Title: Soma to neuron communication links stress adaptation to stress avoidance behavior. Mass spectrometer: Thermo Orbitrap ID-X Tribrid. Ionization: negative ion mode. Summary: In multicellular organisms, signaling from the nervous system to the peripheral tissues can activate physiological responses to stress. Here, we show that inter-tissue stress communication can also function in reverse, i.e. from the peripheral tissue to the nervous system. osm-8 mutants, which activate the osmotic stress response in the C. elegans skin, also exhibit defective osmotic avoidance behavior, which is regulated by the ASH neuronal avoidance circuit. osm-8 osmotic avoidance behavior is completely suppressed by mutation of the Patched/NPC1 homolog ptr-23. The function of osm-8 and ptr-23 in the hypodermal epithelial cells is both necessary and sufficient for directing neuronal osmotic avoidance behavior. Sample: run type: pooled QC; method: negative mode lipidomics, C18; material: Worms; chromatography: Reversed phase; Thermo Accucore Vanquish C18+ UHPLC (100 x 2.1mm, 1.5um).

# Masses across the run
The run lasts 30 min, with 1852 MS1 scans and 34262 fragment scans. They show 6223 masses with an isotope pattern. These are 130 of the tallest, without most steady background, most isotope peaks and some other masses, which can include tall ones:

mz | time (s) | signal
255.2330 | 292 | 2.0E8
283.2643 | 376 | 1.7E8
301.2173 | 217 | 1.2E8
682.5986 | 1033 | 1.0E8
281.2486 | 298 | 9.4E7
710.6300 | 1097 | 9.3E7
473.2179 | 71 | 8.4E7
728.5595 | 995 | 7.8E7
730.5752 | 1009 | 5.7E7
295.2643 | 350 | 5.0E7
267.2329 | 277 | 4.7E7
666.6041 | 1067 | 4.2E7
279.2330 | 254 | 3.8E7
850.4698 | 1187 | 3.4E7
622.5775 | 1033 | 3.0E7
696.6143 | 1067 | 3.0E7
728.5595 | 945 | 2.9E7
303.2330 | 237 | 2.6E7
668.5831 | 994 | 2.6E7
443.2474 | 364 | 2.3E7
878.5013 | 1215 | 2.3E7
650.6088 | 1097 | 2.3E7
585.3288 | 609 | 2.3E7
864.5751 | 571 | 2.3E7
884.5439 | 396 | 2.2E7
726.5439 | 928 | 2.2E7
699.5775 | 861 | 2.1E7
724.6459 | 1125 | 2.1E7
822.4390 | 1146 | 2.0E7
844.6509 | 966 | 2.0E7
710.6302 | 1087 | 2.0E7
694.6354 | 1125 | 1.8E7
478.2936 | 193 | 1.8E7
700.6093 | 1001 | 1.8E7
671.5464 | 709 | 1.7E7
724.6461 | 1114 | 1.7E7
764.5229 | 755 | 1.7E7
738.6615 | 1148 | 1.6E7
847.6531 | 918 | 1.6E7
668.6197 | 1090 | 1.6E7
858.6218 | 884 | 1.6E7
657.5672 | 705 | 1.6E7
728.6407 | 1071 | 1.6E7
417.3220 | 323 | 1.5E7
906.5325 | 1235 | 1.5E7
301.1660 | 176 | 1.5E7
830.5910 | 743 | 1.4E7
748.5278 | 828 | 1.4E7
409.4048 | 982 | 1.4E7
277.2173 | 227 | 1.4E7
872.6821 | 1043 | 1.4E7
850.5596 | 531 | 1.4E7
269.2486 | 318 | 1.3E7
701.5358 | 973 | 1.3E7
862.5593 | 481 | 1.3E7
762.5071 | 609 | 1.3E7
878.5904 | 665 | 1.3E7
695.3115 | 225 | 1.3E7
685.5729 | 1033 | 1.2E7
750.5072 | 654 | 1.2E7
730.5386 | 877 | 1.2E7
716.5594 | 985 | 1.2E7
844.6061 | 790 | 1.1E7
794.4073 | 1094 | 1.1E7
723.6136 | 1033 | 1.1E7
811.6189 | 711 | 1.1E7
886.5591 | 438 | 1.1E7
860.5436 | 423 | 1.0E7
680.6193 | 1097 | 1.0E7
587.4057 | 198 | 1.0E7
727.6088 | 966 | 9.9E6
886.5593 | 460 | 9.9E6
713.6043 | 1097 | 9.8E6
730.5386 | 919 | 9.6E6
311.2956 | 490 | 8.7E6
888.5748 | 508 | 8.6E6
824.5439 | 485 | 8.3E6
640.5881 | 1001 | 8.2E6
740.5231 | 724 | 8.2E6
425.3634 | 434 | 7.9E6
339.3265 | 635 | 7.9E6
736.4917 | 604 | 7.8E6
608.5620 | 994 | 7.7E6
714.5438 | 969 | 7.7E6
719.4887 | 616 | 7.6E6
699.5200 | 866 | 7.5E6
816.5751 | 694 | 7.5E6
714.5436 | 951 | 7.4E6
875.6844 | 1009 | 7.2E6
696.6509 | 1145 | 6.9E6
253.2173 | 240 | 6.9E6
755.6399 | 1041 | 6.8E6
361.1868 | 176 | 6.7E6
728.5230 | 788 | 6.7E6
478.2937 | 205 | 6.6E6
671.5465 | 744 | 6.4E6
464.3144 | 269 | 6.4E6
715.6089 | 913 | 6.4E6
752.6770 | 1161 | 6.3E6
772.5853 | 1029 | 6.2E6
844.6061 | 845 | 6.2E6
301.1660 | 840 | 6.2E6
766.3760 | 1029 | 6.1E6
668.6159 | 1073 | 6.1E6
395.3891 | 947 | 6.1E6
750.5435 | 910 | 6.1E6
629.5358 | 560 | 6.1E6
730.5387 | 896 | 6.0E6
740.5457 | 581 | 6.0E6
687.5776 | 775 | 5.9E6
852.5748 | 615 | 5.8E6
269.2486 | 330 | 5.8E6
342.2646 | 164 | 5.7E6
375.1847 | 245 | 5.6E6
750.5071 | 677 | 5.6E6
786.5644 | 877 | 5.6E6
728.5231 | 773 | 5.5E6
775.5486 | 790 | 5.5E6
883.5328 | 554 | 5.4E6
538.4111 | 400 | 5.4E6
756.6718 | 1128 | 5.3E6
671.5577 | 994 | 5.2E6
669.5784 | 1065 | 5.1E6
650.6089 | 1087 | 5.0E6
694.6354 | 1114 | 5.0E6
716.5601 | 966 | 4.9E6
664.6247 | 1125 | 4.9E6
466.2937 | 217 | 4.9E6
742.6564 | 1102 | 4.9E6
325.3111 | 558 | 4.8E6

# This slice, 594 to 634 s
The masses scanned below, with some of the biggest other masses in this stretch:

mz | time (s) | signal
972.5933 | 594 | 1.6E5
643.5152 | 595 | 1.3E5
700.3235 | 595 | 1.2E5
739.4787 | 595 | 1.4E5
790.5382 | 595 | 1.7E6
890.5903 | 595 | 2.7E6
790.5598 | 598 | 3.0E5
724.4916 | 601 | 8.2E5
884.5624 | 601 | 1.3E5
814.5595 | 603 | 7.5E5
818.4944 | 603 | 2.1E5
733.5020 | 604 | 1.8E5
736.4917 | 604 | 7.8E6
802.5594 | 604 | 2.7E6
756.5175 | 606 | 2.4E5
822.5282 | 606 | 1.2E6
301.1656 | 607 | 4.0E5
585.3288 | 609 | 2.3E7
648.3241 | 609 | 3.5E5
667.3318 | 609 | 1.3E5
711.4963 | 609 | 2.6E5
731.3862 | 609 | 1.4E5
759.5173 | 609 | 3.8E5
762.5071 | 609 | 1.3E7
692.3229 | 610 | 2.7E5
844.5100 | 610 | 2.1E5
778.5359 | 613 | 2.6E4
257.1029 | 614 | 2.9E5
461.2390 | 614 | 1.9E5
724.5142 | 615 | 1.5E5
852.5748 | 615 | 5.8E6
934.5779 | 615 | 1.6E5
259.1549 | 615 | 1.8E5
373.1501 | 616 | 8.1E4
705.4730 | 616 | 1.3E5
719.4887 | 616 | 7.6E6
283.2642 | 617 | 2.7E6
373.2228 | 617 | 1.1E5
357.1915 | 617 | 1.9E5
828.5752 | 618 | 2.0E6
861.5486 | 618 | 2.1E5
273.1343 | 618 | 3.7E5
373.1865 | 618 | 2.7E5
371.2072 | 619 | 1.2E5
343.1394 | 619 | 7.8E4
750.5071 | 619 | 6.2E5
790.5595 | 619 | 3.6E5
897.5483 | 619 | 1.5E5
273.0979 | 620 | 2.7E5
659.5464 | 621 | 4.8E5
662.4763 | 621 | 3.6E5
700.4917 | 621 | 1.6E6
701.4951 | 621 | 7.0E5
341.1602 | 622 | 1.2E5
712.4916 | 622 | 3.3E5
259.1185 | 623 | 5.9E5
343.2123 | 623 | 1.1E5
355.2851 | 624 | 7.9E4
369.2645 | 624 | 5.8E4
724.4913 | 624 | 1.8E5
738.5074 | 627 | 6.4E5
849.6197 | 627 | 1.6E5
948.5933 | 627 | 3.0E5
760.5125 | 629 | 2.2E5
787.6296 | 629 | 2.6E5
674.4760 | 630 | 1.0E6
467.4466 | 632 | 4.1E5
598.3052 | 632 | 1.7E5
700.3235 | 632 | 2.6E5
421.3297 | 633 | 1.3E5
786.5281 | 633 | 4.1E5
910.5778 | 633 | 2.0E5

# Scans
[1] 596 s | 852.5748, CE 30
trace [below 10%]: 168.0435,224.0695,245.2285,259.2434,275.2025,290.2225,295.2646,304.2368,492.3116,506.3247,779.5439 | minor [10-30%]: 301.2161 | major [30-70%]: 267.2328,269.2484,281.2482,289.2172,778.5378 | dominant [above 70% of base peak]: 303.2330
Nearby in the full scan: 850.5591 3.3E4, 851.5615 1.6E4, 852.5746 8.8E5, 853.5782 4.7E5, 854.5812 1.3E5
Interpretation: phosphatidylcholine; PC 37:5; C45H80NO8P; [M+CH3COO]-.
Assigned peaks: 168.0435 = C4H11NO4P-; 224.0695 = C7H15NO5P-; 245.2285 = C18H29-; 267.2328 = C17H31O2-; 269.2484 = C17H33O2-; 275.2025 = C18H27O2-; 281.2482 = C18H33O2-; 289.2172 = C19H29O2-; 295.2646 = C19H35O2-; 303.2330 = C20H31O2-; 506.3247 = C25H49NO7P-; 778.5378 = C44H77NO8P- loss of C3H6O2

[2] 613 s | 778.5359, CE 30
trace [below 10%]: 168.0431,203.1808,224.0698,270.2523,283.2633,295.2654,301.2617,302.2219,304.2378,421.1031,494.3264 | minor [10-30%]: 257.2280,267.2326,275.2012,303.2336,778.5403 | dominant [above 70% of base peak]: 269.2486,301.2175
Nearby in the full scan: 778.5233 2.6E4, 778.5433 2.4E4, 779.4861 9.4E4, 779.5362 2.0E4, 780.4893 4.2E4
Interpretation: C44H77NO8P-; most likely C44H78NO8P as [M-H]-. No structure assigned. Likely class: Glycerophospholipids. The spectrum may be mixed.
Assigned peaks: 168.0431 = C4H11NO4P-; 203.1808 = C15H23-; 224.0698 = C7H15NO5P-; 257.2280 = C19H29-; 267.2326 = C17H31O2-; 269.2486 = C17H33O2-; 275.2012 = C18H27O2-; 283.2633 = C18H35O2-; 301.2175 = C20H29O2-; 303.2336 = C20H31O2-; 494.3264 = C24H49NO7P-; 778.5403 = precursor

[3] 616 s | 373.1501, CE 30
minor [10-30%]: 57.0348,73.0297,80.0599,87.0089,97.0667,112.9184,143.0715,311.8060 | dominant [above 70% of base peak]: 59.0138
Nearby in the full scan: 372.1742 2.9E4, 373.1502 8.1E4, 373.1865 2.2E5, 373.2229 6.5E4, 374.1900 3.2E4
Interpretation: The ion is C17H25O9-.
Assigned peaks: 57.0348 = C3H5O-; 59.0138 = C2H3O2-; 73.0297 = C3H5O2-; 87.0089 = C3H3O3-; 97.0667 = C6H9O-; 143.0715 = C7H11O3-

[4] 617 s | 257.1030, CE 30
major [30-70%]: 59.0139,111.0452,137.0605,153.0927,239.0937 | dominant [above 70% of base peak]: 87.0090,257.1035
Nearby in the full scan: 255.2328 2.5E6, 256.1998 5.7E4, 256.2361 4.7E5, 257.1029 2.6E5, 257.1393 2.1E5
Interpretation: The ion is C12H17O6-.
Assigned peaks: 59.0139 = C2H3O2- loss of C10H14O4; 87.0090 = C3H3O3- loss of C9H14O3; 111.0452 = C6H7O2- loss of C6H10O4; 137.0605 = C8H9O2- loss of C4H8O4; 153.0927 = C9H13O2- loss of C3H4O4; 257.1035 = precursor

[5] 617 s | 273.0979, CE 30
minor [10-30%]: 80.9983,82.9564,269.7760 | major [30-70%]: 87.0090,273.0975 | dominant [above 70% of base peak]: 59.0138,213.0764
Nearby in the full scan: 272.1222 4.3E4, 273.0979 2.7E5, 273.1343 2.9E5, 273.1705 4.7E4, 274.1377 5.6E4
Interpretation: The ion is C12H17O7-.
Assigned peaks: 59.0138 = C2H3O2-; 80.9983 = C4HO2- loss of C8H16O5; 87.0090 = C3H3O3- loss of C9H14O4; 213.0764 = C10H13O5- loss of C2H4O2; 273.0975 = precursor

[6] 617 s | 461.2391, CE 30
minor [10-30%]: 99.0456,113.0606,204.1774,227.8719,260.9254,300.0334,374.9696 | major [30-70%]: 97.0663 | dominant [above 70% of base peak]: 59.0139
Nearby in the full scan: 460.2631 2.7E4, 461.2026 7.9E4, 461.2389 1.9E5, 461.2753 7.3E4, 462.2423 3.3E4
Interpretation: The ion is C22H37O10-.
Assigned peaks: 59.0139 = C2H3O2-; 97.0663 = C6H9O-; 99.0456 = C5H7O2-; 113.0606 = C6H9O2-

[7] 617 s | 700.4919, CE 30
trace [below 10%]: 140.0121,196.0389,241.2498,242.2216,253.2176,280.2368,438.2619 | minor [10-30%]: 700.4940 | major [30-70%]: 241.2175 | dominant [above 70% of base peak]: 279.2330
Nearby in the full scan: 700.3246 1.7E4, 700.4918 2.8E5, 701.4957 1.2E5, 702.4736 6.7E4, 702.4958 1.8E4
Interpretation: Level 3: PE 15:0_18:2 | C38H72NO8P | [M-H]-.
Assigned peaks: 140.0121 = C2H7NO4P-; 241.2175 = C15H29O2-; 279.2330 = C18H31O2-; 700.4940 = precursor

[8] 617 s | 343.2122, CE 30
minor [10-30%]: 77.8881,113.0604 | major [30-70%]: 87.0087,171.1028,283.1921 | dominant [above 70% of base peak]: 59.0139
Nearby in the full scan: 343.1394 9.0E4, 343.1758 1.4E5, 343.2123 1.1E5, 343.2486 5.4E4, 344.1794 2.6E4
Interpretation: The ion is C18H31O6-.
Assigned peaks: 59.0139 = C2H3O2-; 87.0087 = C3H3O3-; 113.0604 = C6H9O2-; 171.1028 = C9H15O3- loss of C9H16O3; 283.1921 = C16H27O4- loss of C2H4O2

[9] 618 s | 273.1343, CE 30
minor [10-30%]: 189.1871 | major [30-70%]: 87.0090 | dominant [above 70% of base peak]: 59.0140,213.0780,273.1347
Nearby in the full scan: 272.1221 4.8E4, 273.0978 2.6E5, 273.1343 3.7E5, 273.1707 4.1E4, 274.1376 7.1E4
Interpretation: The ion is C13H21O6-.
Assigned peaks: 59.0140 = C2H3O2-; 87.0090 = C3H3O3- loss of C10H18O3; 273.1347 = precursor

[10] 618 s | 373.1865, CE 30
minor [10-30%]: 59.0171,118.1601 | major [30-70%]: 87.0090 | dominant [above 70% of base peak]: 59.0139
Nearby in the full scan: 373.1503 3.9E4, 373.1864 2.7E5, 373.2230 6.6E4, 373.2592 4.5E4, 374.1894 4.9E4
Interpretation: The ion is C18H29O8-.
Assigned peaks: 59.0139 = C2H3O2-; 87.0090 = C3H3O3-

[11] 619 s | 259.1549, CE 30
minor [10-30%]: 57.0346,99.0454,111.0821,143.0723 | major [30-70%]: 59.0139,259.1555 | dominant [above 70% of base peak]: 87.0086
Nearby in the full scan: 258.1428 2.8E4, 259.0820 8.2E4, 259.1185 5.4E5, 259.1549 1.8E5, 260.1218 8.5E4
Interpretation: The ion is C13H23O5-.
Assigned peaks: 57.0346 = C3H5O-; 59.0139 = C2H3O2-; 87.0086 = C3H3O3- loss of C10H20O2; 99.0454 = C5H7O2- loss of C8H16O3; 111.0821 = C7H11O- loss of C6H12O4; 143.0723 = C7H11O3- loss of C6H12O2; 259.1555 = precursor

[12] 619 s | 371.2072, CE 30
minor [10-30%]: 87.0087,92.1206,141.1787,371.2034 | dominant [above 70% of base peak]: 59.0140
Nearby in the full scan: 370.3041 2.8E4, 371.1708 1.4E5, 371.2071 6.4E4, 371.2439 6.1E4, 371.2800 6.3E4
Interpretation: The ion is C19H31O7-.
Assigned peaks: 59.0140 = C2H3O2-; 87.0087 = C3H3O3-; 371.2034 = precursor

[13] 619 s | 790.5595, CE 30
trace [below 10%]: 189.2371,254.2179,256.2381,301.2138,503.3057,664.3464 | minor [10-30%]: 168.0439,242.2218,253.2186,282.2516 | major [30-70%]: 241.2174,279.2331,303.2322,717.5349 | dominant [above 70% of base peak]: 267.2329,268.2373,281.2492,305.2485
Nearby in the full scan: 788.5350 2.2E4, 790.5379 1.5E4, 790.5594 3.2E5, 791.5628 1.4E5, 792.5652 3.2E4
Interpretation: C42H81NO10P-; most likely C41H80NO8P as [M+HCOO]-. No structure assigned. Likely class: Glycerophospholipids.
Assigned peaks: 168.0439 = C4H11NO4P-; 241.2174 = C15H29O2-; 267.2329 = C17H31O2-; 279.2331 = C18H31O2-; 281.2492 = C18H33O2-; 303.2322 = C20H31O2-; 305.2485 = C20H33O2-

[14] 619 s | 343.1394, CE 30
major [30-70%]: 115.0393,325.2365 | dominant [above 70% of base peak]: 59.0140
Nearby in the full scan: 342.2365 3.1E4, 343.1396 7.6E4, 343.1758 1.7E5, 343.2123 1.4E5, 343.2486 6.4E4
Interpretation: The ion is C16H23O8-.
Assigned peaks: 59.0140 = C2H3O2-; 115.0393 = C5H7O3-

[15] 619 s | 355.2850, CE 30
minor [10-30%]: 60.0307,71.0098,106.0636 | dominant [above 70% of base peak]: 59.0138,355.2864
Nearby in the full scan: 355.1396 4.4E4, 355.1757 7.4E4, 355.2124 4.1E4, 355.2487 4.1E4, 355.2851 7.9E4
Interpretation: The ion is C21H39O4-.
Assigned peaks: 59.0138 = C2H3O2-; 355.2864 = precursor

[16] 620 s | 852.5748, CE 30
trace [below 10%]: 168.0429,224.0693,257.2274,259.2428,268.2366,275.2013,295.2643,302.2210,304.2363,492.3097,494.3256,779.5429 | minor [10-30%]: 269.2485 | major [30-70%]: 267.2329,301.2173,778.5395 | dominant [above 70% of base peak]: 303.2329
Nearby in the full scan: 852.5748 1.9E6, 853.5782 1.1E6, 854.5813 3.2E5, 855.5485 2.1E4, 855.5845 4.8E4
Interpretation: [M+CH3COO]- of PC 37:5, C45H80NO8P (rule-based lipid annotation).
Assigned peaks: 168.0429 = C4H11NO4P-; 224.0693 = C7H15NO5P-; 257.2274 = C19H29-; 259.2428 = C19H31-; 267.2329 = C17H31O2-; 269.2485 = C17H33O2-; 275.2013 = C18H27O2-; 301.2173 = C20H29O2-; 303.2329 = C20H31O2-; 492.3097 = C24H47NO7P-; 494.3256 = C24H49NO7P-; 778.5395 = C44H77NO8P- loss of C3H6O2

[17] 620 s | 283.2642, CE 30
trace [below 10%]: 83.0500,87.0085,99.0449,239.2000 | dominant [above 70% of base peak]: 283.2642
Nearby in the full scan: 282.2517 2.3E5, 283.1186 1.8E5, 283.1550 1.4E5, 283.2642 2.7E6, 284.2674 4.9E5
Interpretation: The ion is C18H35O2-.
Assigned peaks: 83.0500 = C5H7O-; 99.0449 = C5H7O2- loss of C13H28; 283.2642 = precursor

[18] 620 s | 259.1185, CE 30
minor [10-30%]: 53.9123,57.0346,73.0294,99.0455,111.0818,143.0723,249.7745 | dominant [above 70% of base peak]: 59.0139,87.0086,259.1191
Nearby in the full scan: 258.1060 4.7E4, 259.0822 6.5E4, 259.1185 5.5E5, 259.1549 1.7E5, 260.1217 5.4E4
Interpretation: The ion is C12H19O6-.
Assigned peaks: 57.0346 = C3H5O-; 59.0139 = C2H3O2-; 73.0294 = C3H5O2- loss of C9H14O4; 87.0086 = C3H3O3- loss of C9H16O3; 99.0455 = C5H7O2- loss of C7H12O4; 111.0818 = C7H11O- loss of C5H8O5; 143.0723 = C7H11O3- loss of C5H8O3; 259.1191 = precursor

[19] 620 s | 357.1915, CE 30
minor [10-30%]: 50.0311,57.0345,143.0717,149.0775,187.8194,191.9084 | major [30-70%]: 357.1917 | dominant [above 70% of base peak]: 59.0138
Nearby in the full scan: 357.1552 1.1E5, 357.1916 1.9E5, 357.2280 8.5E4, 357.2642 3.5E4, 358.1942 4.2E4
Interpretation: The ion is C18H29O7-.
Assigned peaks: 57.0345 = C3H5O-; 59.0138 = C2H3O2-; 143.0717 = C7H11O3-; 357.1917 = precursor

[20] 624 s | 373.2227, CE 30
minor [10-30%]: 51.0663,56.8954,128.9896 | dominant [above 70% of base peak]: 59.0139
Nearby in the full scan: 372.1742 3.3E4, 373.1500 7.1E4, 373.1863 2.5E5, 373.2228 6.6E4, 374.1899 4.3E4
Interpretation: Ion formula probably C19H33O7-. The spectrum may be mixed.
Assigned peaks: 59.0139 = C2H3O2-

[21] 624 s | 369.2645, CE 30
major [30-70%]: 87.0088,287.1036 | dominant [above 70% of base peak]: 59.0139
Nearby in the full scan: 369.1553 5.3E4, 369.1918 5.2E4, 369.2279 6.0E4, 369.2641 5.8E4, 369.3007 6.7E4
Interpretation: Ion formula probably C21H37O5-. The spectrum may be mixed.
Assigned peaks: 59.0139 = C2H3O2-; 87.0088 = C3H3O3-

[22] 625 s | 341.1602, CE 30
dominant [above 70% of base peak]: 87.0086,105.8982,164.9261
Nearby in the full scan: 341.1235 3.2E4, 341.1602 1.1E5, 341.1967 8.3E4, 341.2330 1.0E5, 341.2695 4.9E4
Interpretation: The ion is C17H25O7-. This scan alone may not settle the call. The spectrum may be mixed.

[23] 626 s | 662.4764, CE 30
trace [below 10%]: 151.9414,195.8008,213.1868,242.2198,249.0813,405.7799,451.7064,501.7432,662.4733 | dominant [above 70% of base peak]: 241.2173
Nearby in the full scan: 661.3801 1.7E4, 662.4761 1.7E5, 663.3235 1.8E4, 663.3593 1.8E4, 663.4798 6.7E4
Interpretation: A weak lead: PE 30:0, C35H70NO8P, [M-H]-. This scan alone may not settle the call.
Assigned peaks: 213.1868 = C13H25O2-; 241.2173 = C15H29O2-; 662.4733 = precursor

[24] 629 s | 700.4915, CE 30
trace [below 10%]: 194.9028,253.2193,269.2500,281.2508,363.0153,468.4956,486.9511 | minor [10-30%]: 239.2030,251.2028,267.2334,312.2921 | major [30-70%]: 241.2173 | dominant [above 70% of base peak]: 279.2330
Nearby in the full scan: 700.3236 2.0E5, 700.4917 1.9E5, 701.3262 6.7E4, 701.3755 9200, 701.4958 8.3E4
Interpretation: C38H71NO8P-; most likely C38H72NO8P as [M-H]-. No structure assigned. Likely class: Glycerophospholipids.
Assigned peaks: 241.2173 = C15H29O2-; 267.2334 = C17H31O2-; 279.2330 = C18H31O2-

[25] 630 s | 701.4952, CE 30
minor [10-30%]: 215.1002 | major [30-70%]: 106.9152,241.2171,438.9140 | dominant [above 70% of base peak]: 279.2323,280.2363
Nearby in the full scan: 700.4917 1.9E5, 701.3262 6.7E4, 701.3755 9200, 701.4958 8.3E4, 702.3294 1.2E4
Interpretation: The ion is C38H71NO8P-. The selected precursor is its M+1 isotope peak.

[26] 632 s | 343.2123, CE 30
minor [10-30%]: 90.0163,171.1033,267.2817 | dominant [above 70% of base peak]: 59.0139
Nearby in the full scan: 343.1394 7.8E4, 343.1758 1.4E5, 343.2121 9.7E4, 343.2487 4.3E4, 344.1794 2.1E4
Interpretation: The ion is C18H31O6-.
Assigned peaks: 59.0139 = C2H3O2-; 171.1033 = C9H15O3- loss of C9H16O3

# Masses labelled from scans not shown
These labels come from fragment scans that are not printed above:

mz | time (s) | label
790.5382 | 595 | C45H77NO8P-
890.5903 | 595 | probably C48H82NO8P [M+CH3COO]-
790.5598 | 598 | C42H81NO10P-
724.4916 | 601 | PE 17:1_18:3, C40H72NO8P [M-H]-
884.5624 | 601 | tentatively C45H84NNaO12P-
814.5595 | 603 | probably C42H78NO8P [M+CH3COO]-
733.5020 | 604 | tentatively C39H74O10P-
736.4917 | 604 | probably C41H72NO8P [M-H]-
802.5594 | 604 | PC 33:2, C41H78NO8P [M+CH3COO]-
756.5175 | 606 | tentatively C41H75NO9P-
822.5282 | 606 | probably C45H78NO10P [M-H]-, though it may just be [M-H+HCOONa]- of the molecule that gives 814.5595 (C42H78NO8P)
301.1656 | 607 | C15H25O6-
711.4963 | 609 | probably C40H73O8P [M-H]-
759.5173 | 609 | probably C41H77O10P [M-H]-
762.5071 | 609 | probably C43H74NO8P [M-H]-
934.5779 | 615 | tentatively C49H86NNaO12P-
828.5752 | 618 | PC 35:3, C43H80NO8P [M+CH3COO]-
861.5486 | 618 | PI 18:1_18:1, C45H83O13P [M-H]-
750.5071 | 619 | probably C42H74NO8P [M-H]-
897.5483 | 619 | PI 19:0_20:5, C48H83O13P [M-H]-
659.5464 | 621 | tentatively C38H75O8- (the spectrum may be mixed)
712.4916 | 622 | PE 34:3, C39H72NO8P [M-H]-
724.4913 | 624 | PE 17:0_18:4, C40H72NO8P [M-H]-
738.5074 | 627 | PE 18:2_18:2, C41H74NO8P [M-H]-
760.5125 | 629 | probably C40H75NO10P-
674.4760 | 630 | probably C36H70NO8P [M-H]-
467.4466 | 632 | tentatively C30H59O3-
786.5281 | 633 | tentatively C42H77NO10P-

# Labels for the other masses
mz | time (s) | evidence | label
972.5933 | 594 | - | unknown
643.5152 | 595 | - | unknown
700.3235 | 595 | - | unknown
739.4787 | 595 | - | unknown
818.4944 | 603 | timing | probably [M-H+CH3COONa]- of the molecule that gives 736.4917 (C41H72NO8P)
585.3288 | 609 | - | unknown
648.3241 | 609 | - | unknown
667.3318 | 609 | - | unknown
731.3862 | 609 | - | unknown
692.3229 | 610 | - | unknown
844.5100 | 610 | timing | probably [M-H+CH3COONa]- of the molecule that gives 762.5071 (C43H74NO8P)
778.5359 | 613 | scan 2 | probably C44H78NO8P [M-H]- (the spectrum may be mixed)
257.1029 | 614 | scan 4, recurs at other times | C12H17O6- (perhaps background, or a peak's tail)
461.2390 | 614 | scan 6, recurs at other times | C22H37O10- (perhaps background, or a peak's tail)
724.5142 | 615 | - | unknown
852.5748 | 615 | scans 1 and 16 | PC 37:5, C45H80NO8P [M+CH3COO]-
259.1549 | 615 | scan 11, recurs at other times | C13H23O5- (perhaps background, or a peak's tail)
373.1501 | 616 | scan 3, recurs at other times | C17H25O9- (perhaps background, or a peak's tail)
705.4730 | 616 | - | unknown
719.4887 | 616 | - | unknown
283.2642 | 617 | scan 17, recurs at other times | C18H35O2- (perhaps background, or a peak's tail)
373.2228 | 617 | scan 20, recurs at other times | tentatively C19H33O7- (the spectrum may be mixed) (perhaps background, or a peak's tail)
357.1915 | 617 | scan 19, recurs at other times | C18H29O7- (perhaps background, or a peak's tail)
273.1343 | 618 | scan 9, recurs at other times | C13H21O6- (perhaps background, or a peak's tail)
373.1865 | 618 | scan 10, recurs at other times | C18H29O8- (perhaps background, or a peak's tail)
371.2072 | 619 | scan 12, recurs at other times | C19H31O7- (perhaps background, or a peak's tail)
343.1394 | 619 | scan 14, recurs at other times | C16H23O8- (perhaps background, or a peak's tail)
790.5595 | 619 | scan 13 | probably C41H80NO8P [M+HCOO]-
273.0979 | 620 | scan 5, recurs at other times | C12H17O7- (perhaps background, or a peak's tail)
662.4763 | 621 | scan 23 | tentatively PE 30:0, C35H70NO8P [M-H]-
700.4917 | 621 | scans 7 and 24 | PE 15:0_18:2, C38H72NO8P [M-H]-
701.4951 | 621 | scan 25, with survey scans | probably an isotope peak of 700.4917
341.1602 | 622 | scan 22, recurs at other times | probably C17H25O7- (the spectrum may be mixed) (perhaps background, or a peak's tail)
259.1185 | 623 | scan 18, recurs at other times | C12H19O6- (perhaps background, or a peak's tail)
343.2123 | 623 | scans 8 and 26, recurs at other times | C18H31O6- (perhaps background, or a peak's tail)
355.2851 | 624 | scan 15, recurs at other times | C21H39O4- (perhaps background, or a peak's tail)
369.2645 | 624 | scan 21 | tentatively C21H37O5- (the spectrum may be mixed)
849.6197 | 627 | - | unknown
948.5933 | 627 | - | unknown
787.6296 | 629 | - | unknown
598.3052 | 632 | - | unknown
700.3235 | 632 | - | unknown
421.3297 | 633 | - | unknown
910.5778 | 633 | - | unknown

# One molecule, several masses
- At 604 s, 2 masses probably come from one molecule, C41H72NO8P: 736.4917 [M-H]- and 818.4944 [M-H+CH3COONa]-.
- At 609 s, 2 masses probably come from one molecule, C43H74NO8P: 762.5071 [M-H]- and 844.5100 [M-H+CH3COONa]-.